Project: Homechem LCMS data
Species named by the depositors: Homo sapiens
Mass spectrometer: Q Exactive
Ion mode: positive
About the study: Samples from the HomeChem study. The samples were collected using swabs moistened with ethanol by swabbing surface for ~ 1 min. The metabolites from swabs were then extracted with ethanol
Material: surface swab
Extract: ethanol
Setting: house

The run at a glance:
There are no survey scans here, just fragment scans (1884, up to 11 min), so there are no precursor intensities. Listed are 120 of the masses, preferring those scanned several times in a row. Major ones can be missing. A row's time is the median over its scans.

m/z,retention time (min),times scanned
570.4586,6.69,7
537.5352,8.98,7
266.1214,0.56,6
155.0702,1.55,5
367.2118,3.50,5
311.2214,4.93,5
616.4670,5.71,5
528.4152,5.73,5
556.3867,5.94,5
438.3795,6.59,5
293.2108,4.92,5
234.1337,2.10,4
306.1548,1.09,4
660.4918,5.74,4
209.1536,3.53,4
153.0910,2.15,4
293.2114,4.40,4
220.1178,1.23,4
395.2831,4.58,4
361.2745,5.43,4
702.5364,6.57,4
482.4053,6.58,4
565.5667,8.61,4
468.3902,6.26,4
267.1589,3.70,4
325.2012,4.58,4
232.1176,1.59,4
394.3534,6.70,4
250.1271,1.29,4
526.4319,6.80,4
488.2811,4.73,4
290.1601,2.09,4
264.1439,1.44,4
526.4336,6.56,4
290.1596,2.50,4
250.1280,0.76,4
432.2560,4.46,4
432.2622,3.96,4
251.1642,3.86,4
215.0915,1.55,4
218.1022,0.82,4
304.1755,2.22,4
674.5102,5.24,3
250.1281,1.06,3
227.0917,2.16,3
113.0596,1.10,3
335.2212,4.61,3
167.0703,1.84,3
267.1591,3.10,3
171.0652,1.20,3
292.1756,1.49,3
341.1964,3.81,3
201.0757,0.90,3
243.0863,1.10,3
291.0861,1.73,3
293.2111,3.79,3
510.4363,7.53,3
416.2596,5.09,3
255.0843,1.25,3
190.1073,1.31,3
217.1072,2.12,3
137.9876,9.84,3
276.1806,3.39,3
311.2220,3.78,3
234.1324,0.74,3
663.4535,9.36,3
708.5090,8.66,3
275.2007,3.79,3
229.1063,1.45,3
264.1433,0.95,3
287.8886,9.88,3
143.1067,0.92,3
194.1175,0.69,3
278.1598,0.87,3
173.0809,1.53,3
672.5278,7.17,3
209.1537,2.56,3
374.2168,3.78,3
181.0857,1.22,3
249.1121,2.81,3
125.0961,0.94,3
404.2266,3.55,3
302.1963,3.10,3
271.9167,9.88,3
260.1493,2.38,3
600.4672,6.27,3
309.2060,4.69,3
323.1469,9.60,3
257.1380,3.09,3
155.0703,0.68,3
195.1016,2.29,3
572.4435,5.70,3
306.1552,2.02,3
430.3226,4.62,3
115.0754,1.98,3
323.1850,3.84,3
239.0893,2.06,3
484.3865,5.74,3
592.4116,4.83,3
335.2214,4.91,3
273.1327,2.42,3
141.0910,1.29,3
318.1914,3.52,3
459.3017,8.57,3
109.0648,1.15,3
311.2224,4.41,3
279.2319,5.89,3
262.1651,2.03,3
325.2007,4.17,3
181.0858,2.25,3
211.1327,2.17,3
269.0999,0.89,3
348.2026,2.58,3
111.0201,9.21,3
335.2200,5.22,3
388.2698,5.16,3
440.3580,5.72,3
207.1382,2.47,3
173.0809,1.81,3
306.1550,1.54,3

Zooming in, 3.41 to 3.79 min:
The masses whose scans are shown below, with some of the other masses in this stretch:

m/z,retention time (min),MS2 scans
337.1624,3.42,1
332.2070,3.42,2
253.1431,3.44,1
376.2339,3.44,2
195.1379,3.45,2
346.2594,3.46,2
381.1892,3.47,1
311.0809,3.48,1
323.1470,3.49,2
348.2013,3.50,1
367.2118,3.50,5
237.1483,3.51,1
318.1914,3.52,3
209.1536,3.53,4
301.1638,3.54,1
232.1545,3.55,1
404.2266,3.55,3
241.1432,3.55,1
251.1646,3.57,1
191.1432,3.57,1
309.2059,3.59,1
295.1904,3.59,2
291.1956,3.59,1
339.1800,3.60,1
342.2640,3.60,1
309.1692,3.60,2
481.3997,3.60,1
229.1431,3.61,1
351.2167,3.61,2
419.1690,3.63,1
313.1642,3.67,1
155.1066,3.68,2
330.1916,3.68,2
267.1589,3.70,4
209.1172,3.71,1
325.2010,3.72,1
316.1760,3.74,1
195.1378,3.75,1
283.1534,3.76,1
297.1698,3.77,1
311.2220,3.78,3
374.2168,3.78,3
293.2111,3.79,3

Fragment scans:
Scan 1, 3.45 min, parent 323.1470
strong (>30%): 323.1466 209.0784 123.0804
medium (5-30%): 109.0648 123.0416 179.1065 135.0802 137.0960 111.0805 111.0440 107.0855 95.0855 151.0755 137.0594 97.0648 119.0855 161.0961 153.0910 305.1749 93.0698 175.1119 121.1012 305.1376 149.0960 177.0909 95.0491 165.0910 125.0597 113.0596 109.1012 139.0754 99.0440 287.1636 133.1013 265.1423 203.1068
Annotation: Composition C15H24NaO6+; not identified further. This ion alone may not settle the call.
Peak formulas, by exact mass:
- m/z 93.0698 C7H9+
- m/z 95.0491 C6H7O+
- m/z 95.0855 C7H11+
- m/z 97.0648 C6H9O+
- m/z 99.0440 C5H7O2+
- m/z 107.0855 C8H11+
- m/z 109.0648 C7H9O+
- m/z 109.1012 C8H13+
- m/z 111.0440 C6H7O2+
- m/z 111.0805 C7H11O+
- m/z 113.0596 C6H9O2+
- m/z 119.0855 C9H11+
- m/z 123.0416 C5H8NaO2+
- m/z 125.0597 C7H9O2+
- m/z 133.1013 C10H13+
- m/z 135.0802 C9H11O+
- m/z 137.0594 C8H9O2+
- m/z 137.0960 C9H13O+
- m/z 139.0754 C8H11O2+
- m/z 149.0960 C10H13O+
- m/z 151.0755 C9H11O2+
- m/z 153.0910 C9H13O2+
- m/z 161.0961 C11H13O+
- m/z 165.0910 C10H13O2+
- m/z 175.1119 C12H15O+
- m/z 177.0909 C11H13O2+
- m/z 179.1065 C11H15O2+
- m/z 203.1068 C13H15O2+
- m/z 209.0784 C9H14NaO4+
- m/z 323.1466 precursor

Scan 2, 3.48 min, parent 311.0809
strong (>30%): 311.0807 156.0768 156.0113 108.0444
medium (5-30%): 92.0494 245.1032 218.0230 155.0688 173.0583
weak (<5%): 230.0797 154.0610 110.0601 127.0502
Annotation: [M+H]+ of Sulfadimethoxine (C12H14N4O4S); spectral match. COc1cc(NS(=O)(=O)c2ccc(N)cc2)nc(OC)n1 Ambiguous: Sulfadoxine (COc1ncnc(NS(=O)(=O)c2ccc(N)cc2)c1OC) fits too. (Benzene and substituted derivatives).
Peak formulas, by exact mass:
- m/z 92.0494 C6H6N+
- m/z 108.0444 C6H6NO+
- m/z 110.0601 C6H8NO+
- m/z 127.0502 C5H7N2O2+
- m/z 154.0610 C6H8N3O2+
- m/z 156.0113 C6H6NO2S+
- m/z 156.0768 C6H10N3O2+
- m/z 218.0230 C6H8N3O4S+
- m/z 245.1032 C12H13N4O2+
- m/z 311.0807 precursor

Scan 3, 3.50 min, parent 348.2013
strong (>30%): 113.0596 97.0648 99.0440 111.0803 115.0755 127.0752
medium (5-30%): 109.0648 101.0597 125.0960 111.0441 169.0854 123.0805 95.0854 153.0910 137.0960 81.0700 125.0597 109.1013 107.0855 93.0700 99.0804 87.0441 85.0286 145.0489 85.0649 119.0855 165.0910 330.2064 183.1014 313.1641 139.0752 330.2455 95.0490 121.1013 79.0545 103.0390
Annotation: Likely formula C16H26O7 ([M+NH4]+, ion C16H30NO7+).
Peak formulas, by exact mass:
- m/z 79.0545 C6H7+
- m/z 81.0700 C6H9+
- m/z 85.0286 C4H5O2+
- m/z 85.0649 C5H9O+
- m/z 87.0441 C4H7O2+
- m/z 93.0700 C7H9+
- m/z 95.0490 C6H7O+
- m/z 95.0854 C7H11+
- m/z 97.0648 C6H9O+
- m/z 99.0440 C5H7O2+
- m/z 99.0804 C6H11O+
- m/z 101.0597 C5H9O2+
- m/z 103.0390 C4H7O3+
- m/z 107.0855 C8H11+
- m/z 109.0648 C7H9O+
- m/z 109.1013 C8H13+
- m/z 111.0441 C6H7O2+
- m/z 111.0803 C7H11O+
- m/z 113.0596 C6H9O2+
- m/z 115.0755 C6H11O2+
- m/z 119.0855 C9H11+
- m/z 125.0597 C7H9O2+
- m/z 125.0960 C8H13O+
- m/z 127.0752 C7H11O2+
- m/z 137.0960 C9H13O+
- m/z 139.0752 C8H11O2+
- m/z 145.0489 C6H9O4+
- m/z 153.0910 C9H13O2+
- m/z 165.0910 C10H13O2+
- m/z 169.0854 C9H13O3+
- m/z 183.1014 C10H15O3+
- m/z 313.1641 C16H25O6+

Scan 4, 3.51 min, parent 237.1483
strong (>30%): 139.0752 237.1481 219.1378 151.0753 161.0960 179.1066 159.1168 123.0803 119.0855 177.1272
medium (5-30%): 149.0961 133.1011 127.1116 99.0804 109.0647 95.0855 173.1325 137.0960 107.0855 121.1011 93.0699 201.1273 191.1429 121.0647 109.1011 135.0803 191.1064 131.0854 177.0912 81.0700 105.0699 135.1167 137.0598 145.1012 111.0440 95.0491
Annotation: Level 3: related to the [M+H]+ ion of 1,7,7-Trimethyl-1,2,3,3a,5a,6,7,8-Octahydrocyclopenta[c]pentalene-4-Carboxylic Acid, CC1CCC2C(C(=O)O)=CC3CC(C)(C)CC132, with +O -CH2 (+1.9793 Da). 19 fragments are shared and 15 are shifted. Likely C14H20O3, observed as [M+H]+. Treat the relationship as a lead only.
Peak formulas, by exact mass:
- m/z 81.0700 C6H9+
- m/z 93.0699 C7H9+
- m/z 95.0491 C6H7O+
- m/z 95.0855 C7H11+
- m/z 105.0699 C8H9+
- m/z 107.0855 C8H11+
- m/z 109.0647 C7H9O+
- m/z 109.1011 C8H13+
- m/z 119.0855 C9H11+
- m/z 121.0647 C8H9O+
- m/z 131.0854 C10H11+
- m/z 133.1011 C10H13+
- m/z 135.0803 C9H11O+
- m/z 135.1167 C10H15+
- m/z 137.0598 C8H9O2+
- m/z 137.0960 C9H13O+
- m/z 139.0752 C8H11O2+
- m/z 145.1012 C11H13+
- m/z 149.0961 C10H13O+
- m/z 151.0753 C9H11O2+
- m/z 159.1168 C12H15+
- m/z 161.0960 C11H13O+
- m/z 177.0912 C11H13O2+
- m/z 177.1272 C12H17O+
- m/z 179.1066 C11H15O2+
- m/z 191.1064 C12H15O2+
- m/z 191.1429 C13H19O+
- m/z 201.1273 C14H17O+
- m/z 219.1378 C14H19O2+
- m/z 237.1481 precursor

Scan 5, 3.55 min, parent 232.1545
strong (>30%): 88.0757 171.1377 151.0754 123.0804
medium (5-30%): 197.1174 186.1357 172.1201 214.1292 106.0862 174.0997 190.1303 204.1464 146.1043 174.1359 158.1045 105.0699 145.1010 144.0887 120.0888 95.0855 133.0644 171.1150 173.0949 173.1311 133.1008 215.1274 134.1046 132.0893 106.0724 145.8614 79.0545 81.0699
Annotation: Composition C11H22NO4+; not identified further.
Peak formulas, by exact mass:
- m/z 79.0545 C6H7+
- m/z 81.0699 C6H9+
- m/z 95.0855 C7H11+
- m/z 105.0699 C8H9+
- m/z 133.0644 C9H9O+
- m/z 133.1008 C10H13+
- m/z 151.0754 C9H11O2+
- m/z 171.1377 C10H19O2+
- m/z 197.1174 C11H17O3+
- m/z 215.1274 C11H19O4+

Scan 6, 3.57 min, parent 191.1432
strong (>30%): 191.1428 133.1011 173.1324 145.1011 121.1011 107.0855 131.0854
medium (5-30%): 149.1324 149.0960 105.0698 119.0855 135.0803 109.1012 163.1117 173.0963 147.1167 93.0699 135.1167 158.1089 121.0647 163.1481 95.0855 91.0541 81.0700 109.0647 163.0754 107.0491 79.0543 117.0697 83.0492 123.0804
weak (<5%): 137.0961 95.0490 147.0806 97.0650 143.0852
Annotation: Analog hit: Dihydrojasmonic Acid | CCCCCC1C(=O)CCC1CC(=O)O | [M+H-2H2O]+ | delta +14.0157 | +CH2. (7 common, 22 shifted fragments) That gives C13H19O+. Probably one more CH2 (methylated form or homolog); the site is not known. The scaffold is a hypothesis.
Peak formulas, by exact mass:
- m/z 79.0543 C6H7+
- m/z 81.0700 C6H9+
- m/z 83.0492 C5H7O+
- m/z 91.0541 C7H7+
- m/z 93.0699 C7H9+
- m/z 95.0490 C6H7O+
- m/z 95.0855 C7H11+
- m/z 97.0650 C6H9O+
- m/z 105.0698 C8H9+
- m/z 107.0491 C7H7O+
- m/z 107.0855 C8H11+
- m/z 109.0647 C7H9O+
- m/z 109.1012 C8H13+
- m/z 117.0697 C9H9+
- m/z 119.0855 C9H11+
- m/z 121.0647 C8H9O+
- m/z 131.0854 C10H11+
- m/z 133.1011 C10H13+
- m/z 135.0803 C9H11O+
- m/z 135.1167 C10H15+
- m/z 137.0961 C9H13O+
- m/z 145.1011 C11H13+
- m/z 147.1167 C11H15+
- m/z 149.0960 C10H13O+
- m/z 149.1324 C11H17+
- m/z 158.1089 C12H14+•
- m/z 163.1117 C11H15O+
- m/z 163.1481 C12H19+
- m/z 173.1324 C13H17+
- m/z 191.1428 precursor

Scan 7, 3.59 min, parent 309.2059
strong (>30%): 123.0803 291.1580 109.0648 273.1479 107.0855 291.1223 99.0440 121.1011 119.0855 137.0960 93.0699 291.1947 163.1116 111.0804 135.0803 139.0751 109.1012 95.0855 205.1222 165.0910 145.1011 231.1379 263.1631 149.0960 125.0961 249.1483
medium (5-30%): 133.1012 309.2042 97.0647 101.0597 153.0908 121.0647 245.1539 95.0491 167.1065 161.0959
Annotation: Composition C18H29O4+; not identified further.
Peak formulas, by exact mass:
- m/z 93.0699 C7H9+
- m/z 95.0491 C6H7O+
- m/z 95.0855 C7H11+
- m/z 97.0647 C6H9O+
- m/z 99.0440 C5H7O2+
- m/z 101.0597 C5H9O2+
- m/z 107.0855 C8H11+
- m/z 109.0648 C7H9O+
- m/z 109.1012 C8H13+
- m/z 111.0804 C7H11O+
- m/z 119.0855 C9H11+
- m/z 121.0647 C8H9O+
- m/z 125.0961 C8H13O+
- m/z 133.1012 C10H13+
- m/z 135.0803 C9H11O+
- m/z 137.0960 C9H13O+
- m/z 139.0751 C8H11O2+
- m/z 145.1011 C11H13+
- m/z 149.0960 C10H13O+
- m/z 153.0908 C9H13O2+
- m/z 161.0959 C11H13O+
- m/z 163.1116 C11H15O+
- m/z 165.0910 C10H13O2+
- m/z 167.1065 C10H15O2+
- m/z 205.1222 C13H17O2+
- m/z 231.1379 C15H19O2+
- m/z 245.1539 C16H21O2+
- m/z 249.1483 C15H21O3+
- m/z 263.1631 C16H23O3+
- m/z 291.1947 C18H27O3+
- m/z 309.2042 precursor

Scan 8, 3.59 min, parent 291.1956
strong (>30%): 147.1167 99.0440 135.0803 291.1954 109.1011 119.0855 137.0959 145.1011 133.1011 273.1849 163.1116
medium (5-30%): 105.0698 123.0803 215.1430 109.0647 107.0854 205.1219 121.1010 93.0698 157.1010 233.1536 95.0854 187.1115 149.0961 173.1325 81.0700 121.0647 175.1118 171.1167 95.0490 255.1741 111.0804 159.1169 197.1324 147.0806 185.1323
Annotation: Composition C18H27O3+; not identified further.
Peak formulas, by exact mass:
- m/z 81.0700 C6H9+
- m/z 93.0698 C7H9+
- m/z 95.0490 C6H7O+
- m/z 95.0854 C7H11+
- m/z 99.0440 C5H7O2+
- m/z 105.0698 C8H9+
- m/z 107.0854 C8H11+
- m/z 109.0647 C7H9O+
- m/z 109.1011 C8H13+
- m/z 111.0804 C7H11O+
- m/z 119.0855 C9H11+
- m/z 121.0647 C8H9O+
- m/z 133.1011 C10H13+
- m/z 135.0803 C9H11O+
- m/z 137.0959 C9H13O+
- m/z 145.1011 C11H13+
- m/z 147.0806 C10H11O+
- m/z 147.1167 C11H15+
- m/z 149.0961 C10H13O+
- m/z 157.1010 C12H13+
- m/z 159.1169 C12H15+
- m/z 163.1116 C11H15O+
- m/z 171.1167 C13H15+
- m/z 173.1325 C13H17+
- m/z 175.1118 C12H15O+
- m/z 185.1323 C14H17+
- m/z 187.1115 C13H15O+
- m/z 197.1324 C15H17+
- m/z 205.1219 C13H17O2+
- m/z 215.1430 C15H19O+
- m/z 233.1536 C15H21O2+
- m/z 255.1741 C18H23O+
- m/z 273.1849 C18H25O2+
- m/z 291.1954 precursor

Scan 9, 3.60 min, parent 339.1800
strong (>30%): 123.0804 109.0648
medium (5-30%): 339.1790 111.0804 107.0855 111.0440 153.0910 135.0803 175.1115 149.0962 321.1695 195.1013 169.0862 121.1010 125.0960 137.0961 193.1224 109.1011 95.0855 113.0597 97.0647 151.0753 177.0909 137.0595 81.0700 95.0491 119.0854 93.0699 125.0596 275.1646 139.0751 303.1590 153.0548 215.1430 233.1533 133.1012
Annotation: Composition C18H27O6+; not identified further.
Peak formulas, by exact mass:
- m/z 81.0700 C6H9+
- m/z 93.0699 C7H9+
- m/z 95.0491 C6H7O+
- m/z 95.0855 C7H11+
- m/z 97.0647 C6H9O+
- m/z 107.0855 C8H11+
- m/z 109.0648 C7H9O+
- m/z 109.1011 C8H13+
- m/z 111.0440 C6H7O2+
- m/z 111.0804 C7H11O+
- m/z 113.0597 C6H9O2+
- m/z 119.0854 C9H11+
- m/z 125.0596 C7H9O2+
- m/z 125.0960 C8H13O+
- m/z 133.1012 C10H13+
- m/z 135.0803 C9H11O+
- m/z 137.0595 C8H9O2+
- m/z 137.0961 C9H13O+
- m/z 139.0751 C8H11O2+
- m/z 149.0962 C10H13O+
- m/z 151.0753 C9H11O2+
- m/z 153.0548 C8H9O3+
- m/z 153.0910 C9H13O2+
- m/z 169.0862 C9H13O3+
- m/z 175.1115 C12H15O+
- m/z 177.0909 C11H13O2+
- m/z 193.1224 C12H17O2+
- m/z 195.1013 C11H15O3+
- m/z 215.1430 C15H19O+
- m/z 233.1533 C15H21O2+
- m/z 275.1646 C17H23O3+
- m/z 303.1590 C18H23O4+
- m/z 321.1695 C18H25O5+
- m/z 339.1790 precursor

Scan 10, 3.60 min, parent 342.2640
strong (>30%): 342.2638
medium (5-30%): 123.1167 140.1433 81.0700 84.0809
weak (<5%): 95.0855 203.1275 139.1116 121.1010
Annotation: Composition C19H36NO4+; not identified further. Class: Fatty Acyls.
Peak formulas, by exact mass:
- m/z 81.0700 C6H9+
- m/z 84.0809 C5H10N+
- m/z 95.0855 C7H11+
- m/z 123.1167 C9H15+
- m/z 139.1116 C9H15O+
- m/z 140.1433 C9H18N+
- m/z 203.1275 C10H19O4+
- m/z 342.2638 precursor

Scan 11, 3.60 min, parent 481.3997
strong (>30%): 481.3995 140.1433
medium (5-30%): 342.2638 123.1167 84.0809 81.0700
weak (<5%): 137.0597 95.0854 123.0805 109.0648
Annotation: Likely formula C28H52N2O4 ([M+H]+, ion C28H53N2O4+). Class: Fatty Acyls.
Structure candidates for C28H52N2O4 [M+H]+, most likely first:
- Bis(2,2,6,6-tetramethyl-4-piperidyl)sebacate, CC1(C)CC(OC(=O)CCCCCCCCC(=O)OC2CC(C)(C)NC(C)(C)C2)CC(C)(C)N1 0.16
- CC1(C)CC(OC(=O)C(CCCCCCCC(=O)O)C2CC(C)(C)NC(C)(C)C2)CC(C)(C)N1 0.04
- bis(2,2,4,6-tetramethylpiperidin-4-yl) decanedioate, CC1CC(C)(OC(=O)CCCCCCCCC(=O)OC2(C)CC(C)NC(C)(C)C2)CC(C)(C)N1 0.03
- bis(2,2,6,6-tetramethylpiperidin-3-yl) decanedioate, CC1(C)CCC(OC(=O)CCCCCCCCC(=O)OC2CCC(C)(C)NC2(C)C)C(C)(C)N1 0.03
- other 0.74
Peak formulas, by exact mass:
- m/z 81.0700 C6H9+
- m/z 84.0809 C5H10N+
- m/z 95.0854 C7H11+
- m/z 123.1167 C9H15+
- m/z 137.0597 C8H9O2+
- m/z 140.1433 C9H18N+
- m/z 342.2638 C19H36NO4+
- m/z 481.3995 precursor

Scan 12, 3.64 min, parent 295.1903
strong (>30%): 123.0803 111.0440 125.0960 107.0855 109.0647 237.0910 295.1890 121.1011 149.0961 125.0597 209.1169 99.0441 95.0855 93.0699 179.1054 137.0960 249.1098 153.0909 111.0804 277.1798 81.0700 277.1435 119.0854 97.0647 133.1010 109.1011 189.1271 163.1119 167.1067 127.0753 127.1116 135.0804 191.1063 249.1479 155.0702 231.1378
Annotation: Composition C17H27O4+; not identified further.
Peak formulas, by exact mass:
- m/z 81.0700 C6H9+
- m/z 93.0699 C7H9+
- m/z 95.0855 C7H11+
- m/z 97.0647 C6H9O+
- m/z 99.0441 C5H7O2+
- m/z 107.0855 C8H11+
- m/z 109.0647 C7H9O+
- m/z 109.1011 C8H13+
- m/z 111.0440 C6H7O2+
- m/z 111.0804 C7H11O+
- m/z 119.0854 C9H11+
- m/z 125.0597 C7H9O2+
- m/z 125.0960 C8H13O+
- m/z 127.0753 C7H11O2+
- m/z 127.1116 C8H15O+
- m/z 133.1010 C10H13+
- m/z 135.0804 C9H11O+
- m/z 137.0960 C9H13O+
- m/z 149.0961 C10H13O+
- m/z 153.0909 C9H13O2+
- m/z 155.0702 C8H11O3+
- m/z 163.1119 C11H15O+
- m/z 167.1067 C10H15O2+
- m/z 189.1271 C13H17O+
- m/z 191.1063 C12H15O2+
- m/z 209.1169 C12H17O3+
- m/z 231.1378 C15H19O2+
- m/z 249.1479 C15H21O3+
- m/z 277.1798 C17H25O3+
- m/z 295.1890 precursor

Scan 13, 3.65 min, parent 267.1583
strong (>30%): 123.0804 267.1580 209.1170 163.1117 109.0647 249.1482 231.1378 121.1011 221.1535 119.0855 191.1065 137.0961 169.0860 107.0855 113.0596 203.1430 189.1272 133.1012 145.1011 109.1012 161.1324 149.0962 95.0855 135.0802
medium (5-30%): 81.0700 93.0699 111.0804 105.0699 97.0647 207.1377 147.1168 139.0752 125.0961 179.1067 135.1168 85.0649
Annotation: Composition C15H23O4+; not identified further.
Peak formulas, by exact mass:
- m/z 81.0700 C6H9+
- m/z 85.0649 C5H9O+
- m/z 93.0699 C7H9+
- m/z 95.0855 C7H11+
- m/z 97.0647 C6H9O+
- m/z 105.0699 C8H9+
- m/z 107.0855 C8H11+
- m/z 109.0647 C7H9O+
- m/z 109.1012 C8H13+
- m/z 111.0804 C7H11O+
- m/z 113.0596 C6H9O2+
- m/z 119.0855 C9H11+
- m/z 125.0961 C8H13O+
- m/z 133.1012 C10H13+
- m/z 135.0802 C9H11O+
- m/z 135.1168 C10H15+
- m/z 137.0961 C9H13O+
- m/z 139.0752 C8H11O2+
- m/z 145.1011 C11H13+
- m/z 147.1168 C11H15+
- m/z 149.0962 C10H13O+
- m/z 161.1324 C12H17+
- m/z 163.1117 C11H15O+
- m/z 169.0860 C9H13O3+
- m/z 179.1067 C11H15O2+
- m/z 189.1272 C13H17O+
- m/z 191.1065 C12H15O2+
- m/z 203.1430 C14H19O+
- m/z 207.1377 C13H19O2+
- m/z 209.1170 C12H17O3+
- m/z 221.1535 C14H21O2+
- m/z 231.1378 C15H19O2+
- m/z 249.1482 C15H21O3+
- m/z 267.1580 precursor

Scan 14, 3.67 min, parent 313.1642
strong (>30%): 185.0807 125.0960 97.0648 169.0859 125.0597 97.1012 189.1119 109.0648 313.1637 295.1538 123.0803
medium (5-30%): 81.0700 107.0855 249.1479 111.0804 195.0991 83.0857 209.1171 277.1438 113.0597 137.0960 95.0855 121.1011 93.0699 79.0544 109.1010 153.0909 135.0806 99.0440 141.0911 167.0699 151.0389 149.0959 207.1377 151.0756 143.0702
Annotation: Tentative composition C16H25O6+.
Peak formulas, by exact mass:
- m/z 79.0544 C6H7+
- m/z 81.0700 C6H9+
- m/z 83.0857 C6H11+
- m/z 93.0699 C7H9+
- m/z 95.0855 C7H11+
- m/z 97.0648 C6H9O+
- m/z 97.1012 C7H13+
- m/z 99.0440 C5H7O2+
- m/z 107.0855 C8H11+
- m/z 109.0648 C7H9O+
- m/z 109.1010 C8H13+
- m/z 111.0804 C7H11O+
- m/z 113.0597 C6H9O2+
- m/z 125.0597 C7H9O2+
- m/z 125.0960 C8H13O+
- m/z 135.0806 C9H11O+
- m/z 137.0960 C9H13O+
- m/z 141.0911 C8H13O2+
- m/z 143.0702 C7H11O3+
- m/z 149.0959 C10H13O+
- m/z 151.0389 C8H7O3+
- m/z 151.0756 C9H11O2+
- m/z 153.0909 C9H13O2+
- m/z 167.0699 C9H11O3+
- m/z 169.0859 C9H13O3+
- m/z 185.0807 C9H13O4+
- m/z 189.1119 C9H17O4+
- m/z 207.1377 C13H19O2+
- m/z 209.1171 C12H17O3+
- m/z 249.1479 C15H21O3+
- m/z 277.1438 C16H21O4+
- m/z 295.1538 C16H23O5+
- m/z 313.1637 precursor

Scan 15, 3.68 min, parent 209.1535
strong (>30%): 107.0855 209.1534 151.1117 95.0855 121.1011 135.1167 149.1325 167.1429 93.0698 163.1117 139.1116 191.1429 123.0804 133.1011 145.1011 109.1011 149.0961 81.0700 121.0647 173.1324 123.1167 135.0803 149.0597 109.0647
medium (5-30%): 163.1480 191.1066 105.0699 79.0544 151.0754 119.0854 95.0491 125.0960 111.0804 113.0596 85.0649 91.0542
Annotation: Composition C13H21O2+; not identified further.
Peak formulas, by exact mass:
- m/z 79.0544 C6H7+
- m/z 81.0700 C6H9+
- m/z 85.0649 C5H9O+
- m/z 91.0542 C7H7+
- m/z 93.0698 C7H9+
- m/z 95.0491 C6H7O+
- m/z 95.0855 C7H11+
- m/z 105.0699 C8H9+
- m/z 107.0855 C8H11+
- m/z 109.0647 C7H9O+
- m/z 109.1011 C8H13+
- m/z 111.0804 C7H11O+
- m/z 113.0596 C6H9O2+
- m/z 119.0854 C9H11+
- m/z 121.0647 C8H9O+
- m/z 123.1167 C9H15+
- m/z 125.0960 C8H13O+
- m/z 133.1011 C10H13+
- m/z 135.0803 C9H11O+
- m/z 135.1167 C10H15+
- m/z 139.1116 C9H15O+
- m/z 145.1011 C11H13+
- m/z 149.0961 C10H13O+
- m/z 149.1325 C11H17+
- m/z 151.0754 C9H11O2+
- m/z 151.1117 C10H15O+
- m/z 163.1117 C11H15O+
- m/z 163.1480 C12H19+
- m/z 167.1429 C11H19O+
- m/z 173.1324 C13H17+
- m/z 191.1429 C13H19O+
- m/z 209.1534 precursor

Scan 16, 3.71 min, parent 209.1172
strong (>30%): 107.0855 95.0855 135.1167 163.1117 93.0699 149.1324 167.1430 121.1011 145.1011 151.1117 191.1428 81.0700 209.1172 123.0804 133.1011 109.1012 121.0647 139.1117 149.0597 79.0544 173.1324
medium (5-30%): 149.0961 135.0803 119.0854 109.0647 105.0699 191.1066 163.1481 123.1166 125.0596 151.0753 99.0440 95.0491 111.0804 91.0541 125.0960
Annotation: Composition C12H17O3+; not identified further.
Peak formulas, by exact mass:
- m/z 79.0544 C6H7+
- m/z 81.0700 C6H9+
- m/z 91.0541 C7H7+
- m/z 93.0699 C7H9+
- m/z 95.0491 C6H7O+
- m/z 95.0855 C7H11+
- m/z 99.0440 C5H7O2+
- m/z 105.0699 C8H9+
- m/z 107.0855 C8H11+
- m/z 109.0647 C7H9O+
- m/z 109.1012 C8H13+
- m/z 111.0804 C7H11O+
- m/z 119.0854 C9H11+
- m/z 121.0647 C8H9O+
- m/z 123.1166 C9H15+
- m/z 125.0596 C7H9O2+
- m/z 125.0960 C8H13O+
- m/z 133.1011 C10H13+
- m/z 135.0803 C9H11O+
- m/z 135.1167 C10H15+
- m/z 139.1117 C9H15O+
- m/z 145.1011 C11H13+
- m/z 149.0597 C9H9O2+
- m/z 149.0961 C10H13O+
- m/z 151.0753 C9H11O2+
- m/z 151.1117 C10H15O+
- m/z 163.1117 C11H15O+
- m/z 191.1066 C12H15O2+
- m/z 209.1172 precursor

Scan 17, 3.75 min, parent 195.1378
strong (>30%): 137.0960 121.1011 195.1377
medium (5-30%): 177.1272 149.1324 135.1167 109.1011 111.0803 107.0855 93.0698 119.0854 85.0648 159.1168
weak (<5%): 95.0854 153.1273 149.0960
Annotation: Composition C12H19O2+; not identified further.
Structure candidates for C12H18O2 [M+H]+, most likely first:
- 3,4,4-trimethyl-5-(2-oxopropyl)cyclohex-2-en-1-one, CC(=O)CC1CC(=O)C=C(C)C1(C)C 0.11
- 7,7-dimethyl-1-(2-oxopropyl)bicyclo[2.2.1]heptan-2-one, CC(=O)CC12CCC(CC1=O)C2(C)C 0.07
- other 0.82
Peak formulas, by exact mass:
- m/z 85.0648 C5H9O+
- m/z 93.0698 C7H9+
- m/z 107.0855 C8H11+
- m/z 109.1011 C8H13+
- m/z 111.0803 C7H11O+
- m/z 119.0854 C9H11+
- m/z 135.1167 C10H15+
- m/z 137.0960 C9H13O+
- m/z 149.1324 C11H17+
- m/z 159.1168 C12H15+
- m/z 177.1272 C12H17O+
- m/z 195.1377 precursor

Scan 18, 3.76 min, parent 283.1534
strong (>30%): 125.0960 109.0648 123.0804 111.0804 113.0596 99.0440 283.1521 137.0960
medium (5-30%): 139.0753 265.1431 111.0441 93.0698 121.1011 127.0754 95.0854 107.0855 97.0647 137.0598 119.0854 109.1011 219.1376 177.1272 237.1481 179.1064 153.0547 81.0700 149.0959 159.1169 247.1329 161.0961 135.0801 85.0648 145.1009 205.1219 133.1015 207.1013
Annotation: Composition C15H23O5+; not identified further.
Peak formulas, by exact mass:
- m/z 81.0700 C6H9+
- m/z 85.0648 C5H9O+
- m/z 93.0698 C7H9+
- m/z 95.0854 C7H11+
- m/z 97.0647 C6H9O+
- m/z 99.0440 C5H7O2+
- m/z 107.0855 C8H11+
- m/z 109.0648 C7H9O+
- m/z 109.1011 C8H13+
- m/z 111.0441 C6H7O2+
- m/z 111.0804 C7H11O+
- m/z 113.0596 C6H9O2+
- m/z 119.0854 C9H11+
- m/z 125.0960 C8H13O+
- m/z 127.0754 C7H11O2+
- m/z 133.1015 C10H13+
- m/z 135.0801 C9H11O+
- m/z 137.0598 C8H9O2+
- m/z 137.0960 C9H13O+
- m/z 139.0753 C8H11O2+
- m/z 145.1009 C11H13+
- m/z 149.0959 C10H13O+
- m/z 153.0547 C8H9O3+
- m/z 159.1169 C12H15+
- m/z 161.0961 C11H13O+
- m/z 177.1272 C12H17O+
- m/z 179.1064 C11H15O2+
- m/z 205.1219 C13H17O2+
- m/z 207.1013 C12H15O3+
- m/z 219.1376 C14H19O2+
- m/z 237.1481 C14H21O3+
- m/z 247.1329 C15H19O3+
- m/z 265.1431 C15H21O4+
- m/z 283.1521 precursor

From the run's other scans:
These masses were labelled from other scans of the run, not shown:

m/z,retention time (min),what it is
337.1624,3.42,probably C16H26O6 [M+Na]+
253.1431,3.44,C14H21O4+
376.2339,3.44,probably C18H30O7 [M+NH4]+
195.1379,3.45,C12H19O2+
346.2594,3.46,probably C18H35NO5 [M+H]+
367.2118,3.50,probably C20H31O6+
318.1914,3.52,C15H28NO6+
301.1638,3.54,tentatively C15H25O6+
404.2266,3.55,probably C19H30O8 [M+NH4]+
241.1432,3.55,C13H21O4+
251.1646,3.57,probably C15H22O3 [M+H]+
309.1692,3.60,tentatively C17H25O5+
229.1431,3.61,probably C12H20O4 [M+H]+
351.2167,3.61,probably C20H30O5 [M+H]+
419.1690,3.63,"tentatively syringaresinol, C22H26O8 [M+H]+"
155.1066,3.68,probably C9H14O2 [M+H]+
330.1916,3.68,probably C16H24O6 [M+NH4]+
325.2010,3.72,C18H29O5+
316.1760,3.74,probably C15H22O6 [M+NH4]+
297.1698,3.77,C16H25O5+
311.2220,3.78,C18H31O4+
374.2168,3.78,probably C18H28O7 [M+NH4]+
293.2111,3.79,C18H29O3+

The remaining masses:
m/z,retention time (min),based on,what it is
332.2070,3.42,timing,probably [M+NH4]+ of the molecule that gives 337.1624 (C16H26O6)
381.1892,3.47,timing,probably [M+Na]+ of the molecule that gives 376.2339 (C18H30O7)
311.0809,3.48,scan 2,"putatively Sulfadimethoxine or an isomer, C12H14N4O4S [M+H]+, often an added standard"
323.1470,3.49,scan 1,probably C15H24NaO6+
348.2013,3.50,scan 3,probably C16H26O7 [M+NH4]+
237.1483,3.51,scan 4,probably C14H20O3 [M+H]+
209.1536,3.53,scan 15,C13H21O2+
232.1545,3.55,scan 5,C11H22NO4+
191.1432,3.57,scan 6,C13H19O+
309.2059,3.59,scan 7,C18H29O4+
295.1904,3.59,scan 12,C17H27O4+
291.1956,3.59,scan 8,C18H27O3+
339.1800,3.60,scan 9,C18H27O6+
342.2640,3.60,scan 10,C19H36NO4+
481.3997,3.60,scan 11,probably C28H52N2O4 [M+H]+
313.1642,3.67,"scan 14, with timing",probably [M+H]+ of the molecule that gives 330.1916 (C16H24O6)
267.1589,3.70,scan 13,C15H23O4+
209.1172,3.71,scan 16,C12H17O3+
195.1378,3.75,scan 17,C12H19O2+
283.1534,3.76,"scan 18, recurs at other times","C15H23O5+ (perhaps background, or a peak's tail)"

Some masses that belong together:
- At 3.42 min, 2 masses probably come from one molecule, C16H26O6: 337.1624 [M+Na]+ and 332.2070 [M+NH4]+.
- At 3.44 min, 2 masses probably come from one molecule, C18H30O7: 376.2339 [M+NH4]+ and 381.1892 [M+Na]+.
- At 3.68 min, 2 masses probably come from one molecule, C16H24O6: 330.1916 [M+NH4]+ and 313.1642 [M+H]+.